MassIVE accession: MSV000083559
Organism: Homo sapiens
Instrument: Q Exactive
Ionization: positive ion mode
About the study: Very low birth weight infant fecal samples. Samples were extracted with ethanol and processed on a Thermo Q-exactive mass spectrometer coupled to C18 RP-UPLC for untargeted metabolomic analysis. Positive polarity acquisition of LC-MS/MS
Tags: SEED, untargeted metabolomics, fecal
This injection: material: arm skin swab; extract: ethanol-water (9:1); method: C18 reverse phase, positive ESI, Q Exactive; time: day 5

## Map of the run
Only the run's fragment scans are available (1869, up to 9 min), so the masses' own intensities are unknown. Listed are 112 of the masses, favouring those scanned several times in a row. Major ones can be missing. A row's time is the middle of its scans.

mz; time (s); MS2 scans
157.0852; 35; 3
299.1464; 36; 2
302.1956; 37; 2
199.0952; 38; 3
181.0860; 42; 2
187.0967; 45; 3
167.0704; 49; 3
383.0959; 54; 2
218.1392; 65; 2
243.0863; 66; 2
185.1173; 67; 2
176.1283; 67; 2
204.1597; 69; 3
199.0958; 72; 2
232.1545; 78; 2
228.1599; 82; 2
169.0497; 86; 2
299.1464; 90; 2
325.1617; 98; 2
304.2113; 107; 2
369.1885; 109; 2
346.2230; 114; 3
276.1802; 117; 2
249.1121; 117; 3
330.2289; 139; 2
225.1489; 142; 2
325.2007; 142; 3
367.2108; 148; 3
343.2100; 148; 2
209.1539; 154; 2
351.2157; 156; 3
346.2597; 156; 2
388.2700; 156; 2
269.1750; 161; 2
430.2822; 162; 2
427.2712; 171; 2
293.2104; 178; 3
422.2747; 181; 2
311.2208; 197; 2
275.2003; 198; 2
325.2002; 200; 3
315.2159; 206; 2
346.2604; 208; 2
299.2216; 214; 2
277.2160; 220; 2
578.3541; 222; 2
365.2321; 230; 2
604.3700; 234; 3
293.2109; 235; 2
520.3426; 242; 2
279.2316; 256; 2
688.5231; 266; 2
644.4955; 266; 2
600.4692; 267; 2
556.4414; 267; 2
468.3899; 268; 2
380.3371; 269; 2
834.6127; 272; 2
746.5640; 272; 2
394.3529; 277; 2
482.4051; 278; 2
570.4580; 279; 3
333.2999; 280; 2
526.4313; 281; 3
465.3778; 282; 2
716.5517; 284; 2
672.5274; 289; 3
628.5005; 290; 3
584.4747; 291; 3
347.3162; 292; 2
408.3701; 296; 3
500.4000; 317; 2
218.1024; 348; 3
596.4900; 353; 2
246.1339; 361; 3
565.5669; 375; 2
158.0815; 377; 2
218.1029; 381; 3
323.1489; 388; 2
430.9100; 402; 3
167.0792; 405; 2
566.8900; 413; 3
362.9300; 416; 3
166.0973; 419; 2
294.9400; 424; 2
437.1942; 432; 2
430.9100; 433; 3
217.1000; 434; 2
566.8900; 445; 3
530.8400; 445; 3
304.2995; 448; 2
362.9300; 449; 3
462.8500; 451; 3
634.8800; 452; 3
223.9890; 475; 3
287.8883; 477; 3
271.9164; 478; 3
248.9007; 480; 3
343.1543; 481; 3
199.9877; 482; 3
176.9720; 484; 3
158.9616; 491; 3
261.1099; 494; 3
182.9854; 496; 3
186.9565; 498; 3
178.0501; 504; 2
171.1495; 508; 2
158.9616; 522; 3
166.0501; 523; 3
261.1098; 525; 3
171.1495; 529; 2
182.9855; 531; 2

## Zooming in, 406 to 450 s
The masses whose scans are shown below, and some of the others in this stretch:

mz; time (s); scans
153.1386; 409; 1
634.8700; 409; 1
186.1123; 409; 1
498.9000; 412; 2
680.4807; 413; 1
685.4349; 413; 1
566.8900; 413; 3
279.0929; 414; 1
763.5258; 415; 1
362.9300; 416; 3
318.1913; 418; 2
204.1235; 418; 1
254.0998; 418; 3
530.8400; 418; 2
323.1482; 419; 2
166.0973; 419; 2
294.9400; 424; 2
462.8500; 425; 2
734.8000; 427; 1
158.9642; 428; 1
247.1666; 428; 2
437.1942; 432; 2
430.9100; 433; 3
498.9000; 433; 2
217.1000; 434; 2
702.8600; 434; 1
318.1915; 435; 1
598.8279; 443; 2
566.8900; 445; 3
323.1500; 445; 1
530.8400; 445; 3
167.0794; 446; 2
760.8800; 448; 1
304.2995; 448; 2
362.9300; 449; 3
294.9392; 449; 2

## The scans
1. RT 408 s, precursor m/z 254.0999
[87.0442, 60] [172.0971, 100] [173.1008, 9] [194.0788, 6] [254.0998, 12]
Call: [M+Na]+ of C10H17NO5; best candidate, uncertain: 2-[acetyl(2-acetyloxyethyl)amino]ethyl acetate, CC(=O)OCCN(CCOC(C)=O)C(C)=O. Estimated probability 0.65. Class: Carboxylic acids and derivatives.
Peak formulas, by exact mass: 87.0442 C4H7O2+ loss of C6H10NNaO3; 172.0971 C8H14NO3+ loss of C2H3NaO2; 194.0788 C8H13NNaO3+ loss of C2H4O2; 254.0998 C10H17NNaO5+ (precursor)
Ranked candidates for C10H17NO5 [M+Na]+: 2-[acetyl(2-acetyloxyethyl)amino]ethyl acetate, CC(=O)OCCN(CCOC(C)=O)C(C)=O (65%); none of these (35%)

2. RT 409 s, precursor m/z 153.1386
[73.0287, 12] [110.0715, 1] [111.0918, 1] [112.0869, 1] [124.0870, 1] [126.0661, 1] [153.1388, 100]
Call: Tentative composition C9H17N2+.

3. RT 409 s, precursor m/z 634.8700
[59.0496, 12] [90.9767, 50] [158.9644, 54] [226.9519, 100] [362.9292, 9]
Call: Reads as inorganic or metal-containing ion. Estimated probability 0.80.

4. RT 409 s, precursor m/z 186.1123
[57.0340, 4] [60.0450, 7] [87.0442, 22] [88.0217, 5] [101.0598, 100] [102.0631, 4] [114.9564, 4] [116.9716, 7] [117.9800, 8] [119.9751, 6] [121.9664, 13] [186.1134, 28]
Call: Tentative composition C9H16NO3+. Estimated probability 0.63.
Peak formulas, by exact mass: 57.0340 C3H5O+ loss of C6H11NO2; 60.0450 C2H6NO+ loss of C7H10O2; 87.0442 C4H7O2+ loss of C5H9NO; 101.0598 C5H9O2+ loss of C4H7NO; 186.1134 C9H16NO3+ (precursor)

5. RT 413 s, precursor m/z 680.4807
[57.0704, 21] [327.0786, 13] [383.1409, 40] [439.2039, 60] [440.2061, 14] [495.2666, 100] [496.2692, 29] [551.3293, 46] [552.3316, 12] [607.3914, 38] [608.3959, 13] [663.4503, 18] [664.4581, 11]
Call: Likely Tris(2,4-di-tert-butylphenyl)phosphate, CC(C)(C)c1ccc(OP(=O)(Oc2ccc(C(C)(C)C)cc2C(C)(C)C)Oc2ccc(C(C)(C)C)cc2C(C)(C)C)c(C(C)(C)C)c1 (C42H63O4P, [M+NH4]+). Estimated probability 0.86. Class: Organic phosphoric acids and derivatives.
Peak formulas, by exact mass: 57.0704 C4H9+ from *C(C)(C)C; 327.0786 C18H16O4P+; 383.1409 C22H24O4P+; 439.2039 C26H32O4P+; 495.2666 C30H40O4P+ loss of C12H27N; 551.3293 C34H48O4P+ loss of C8H19N; 607.3914 C38H56O4P+ loss of C4H11N
Ranked candidates for C42H63O4P [M+NH4]+: Tris(2,4-di-tert-butylphenyl)phosphate, CC(C)(C)c1ccc(OP(=O)(Oc2ccc(C(C)(C)C)cc2C(C)(C)C)Oc2ccc(C(C)(C)C)cc2C(C)(C)C)c(C(C)(C)C)c1 (86%); none of these (14%)

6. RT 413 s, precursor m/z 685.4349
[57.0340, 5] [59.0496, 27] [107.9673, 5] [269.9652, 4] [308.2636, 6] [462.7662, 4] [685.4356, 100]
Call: Comes out with scan 5, and together they fit one molecule, C42H63O4P, as [M+NH4]+ there and [M+Na]+ here. Likely Tris(2,4-di-tert-butylphenyl)phosphate, CC(C)(C)c1ccc(OP(=O)(Oc2ccc(C(C)(C)C)cc2C(C)(C)C)Oc2ccc(C(C)(C)C)cc2C(C)(C)C)c(C(C)(C)C)c1 (C42H63O4P, [M+Na]+). Estimated probability 0.80. Class: Organic phosphoric acids and derivatives. This ion alone may not settle the call.
Peak formulas, by exact mass: 57.0340 C3H5O+; 59.0496 C3H7O+; 685.4356 C42H63NaO4P+ (precursor)

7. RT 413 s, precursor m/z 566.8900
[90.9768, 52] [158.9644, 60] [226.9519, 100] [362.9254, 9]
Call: Reads as salt cluster ion. Estimated probability 0.80.

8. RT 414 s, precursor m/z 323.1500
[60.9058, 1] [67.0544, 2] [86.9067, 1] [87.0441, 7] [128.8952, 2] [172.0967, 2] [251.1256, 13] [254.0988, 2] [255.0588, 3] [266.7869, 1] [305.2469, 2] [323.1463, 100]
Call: Low-mass fragments fit 87.0441 C4H7O2+, 67.0544 C5H7+.

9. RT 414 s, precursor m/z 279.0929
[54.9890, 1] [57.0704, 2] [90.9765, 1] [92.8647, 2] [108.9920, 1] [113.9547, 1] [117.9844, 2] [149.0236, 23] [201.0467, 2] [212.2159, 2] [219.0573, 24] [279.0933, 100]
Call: Tentative composition C18H16OP+. This scan alone may not settle the call.

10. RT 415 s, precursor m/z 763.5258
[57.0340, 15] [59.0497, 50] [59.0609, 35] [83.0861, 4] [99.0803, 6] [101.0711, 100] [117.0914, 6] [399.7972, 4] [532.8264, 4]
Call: The ion is C42H77NaO8P+. This ion alone may not settle the call.

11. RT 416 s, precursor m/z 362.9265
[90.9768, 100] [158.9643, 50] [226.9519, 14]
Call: Reads as salt cluster ion. Estimated probability 0.94.

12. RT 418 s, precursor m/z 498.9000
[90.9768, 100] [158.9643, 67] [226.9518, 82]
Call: Reads as salt cluster ion. Estimated probability 0.96.

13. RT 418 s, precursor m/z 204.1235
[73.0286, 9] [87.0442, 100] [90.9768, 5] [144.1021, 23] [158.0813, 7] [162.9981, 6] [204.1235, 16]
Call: Tentative composition C9H18NO4+. Estimated probability 0.74.
Peak formulas, by exact mass: 73.0286 C3H5O2+ loss of C6H13NO2; 87.0442 C4H7O2+ loss of C5H11NO2; 144.1021 C7H14NO2+ loss of C2H4O2; 158.0813 C7H12NO3+ loss of C2H6O; 204.1235 C9H18NO4+ (precursor)

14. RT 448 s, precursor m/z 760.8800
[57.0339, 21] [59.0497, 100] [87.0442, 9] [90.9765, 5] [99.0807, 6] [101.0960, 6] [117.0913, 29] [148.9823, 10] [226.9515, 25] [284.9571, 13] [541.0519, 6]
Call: Low-mass fragments fit 117.0913 C6H13O2+, 99.0807 C6H11O+, 87.0442 C4H7O2+, 59.0497 C3H7O+, 57.0339 C3H5O+.

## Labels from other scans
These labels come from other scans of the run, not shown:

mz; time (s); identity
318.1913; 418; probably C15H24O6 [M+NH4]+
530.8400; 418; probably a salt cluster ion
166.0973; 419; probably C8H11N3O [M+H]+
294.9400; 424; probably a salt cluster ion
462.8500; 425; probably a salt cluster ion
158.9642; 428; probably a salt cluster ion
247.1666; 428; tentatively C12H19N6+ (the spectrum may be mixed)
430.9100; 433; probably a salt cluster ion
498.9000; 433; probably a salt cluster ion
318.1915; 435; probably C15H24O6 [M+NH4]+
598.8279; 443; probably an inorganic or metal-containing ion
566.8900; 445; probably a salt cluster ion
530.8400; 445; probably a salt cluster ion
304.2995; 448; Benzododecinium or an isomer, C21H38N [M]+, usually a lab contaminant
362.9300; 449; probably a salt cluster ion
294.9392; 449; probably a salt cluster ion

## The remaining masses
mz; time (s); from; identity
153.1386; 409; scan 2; tentatively C9H17N2+
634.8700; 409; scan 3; probably an inorganic or metal-containing ion
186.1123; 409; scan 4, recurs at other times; tentatively C9H16NO3+ (perhaps background, or a peak's tail)
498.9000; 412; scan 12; probably a salt cluster ion
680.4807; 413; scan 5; likely Tris(2,4-di-tert-butylphenyl)phosphate, C42H63O4P [M+NH4]+, usually a lab contaminant
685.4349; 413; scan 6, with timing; probably [M+Na]+ of the molecule that gives 680.4807 (likely Tris(2,4-di-tert-butylphenyl)phosphate), usually a lab contaminant
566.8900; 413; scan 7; probably a salt cluster ion
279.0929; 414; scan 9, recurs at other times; tentatively C18H16OP+ (perhaps background, or a peak's tail)
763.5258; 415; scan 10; probably C42H77NaO8P+
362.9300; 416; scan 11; probably a salt cluster ion
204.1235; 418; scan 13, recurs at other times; tentatively C9H18NO4+ (perhaps background, or a peak's tail)
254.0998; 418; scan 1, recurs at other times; tentatively 2-[acetyl(2-acetyloxyethyl)amino]ethyl acetate, C10H17NO5 [M+Na]+, usually a lab contaminant (perhaps background, or a peak's tail)
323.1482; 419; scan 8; unknown
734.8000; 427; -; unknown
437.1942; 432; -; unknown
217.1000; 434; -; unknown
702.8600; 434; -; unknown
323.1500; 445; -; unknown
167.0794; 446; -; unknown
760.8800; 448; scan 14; unknown

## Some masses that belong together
- At 413 s, 2 masses probably come from one molecule, likely Tris(2,4-di-tert-butylphenyl)phosphate (C42H63O4P), usually a lab contaminant: 680.4807 [M+NH4]+ and 685.4349 [M+Na]+.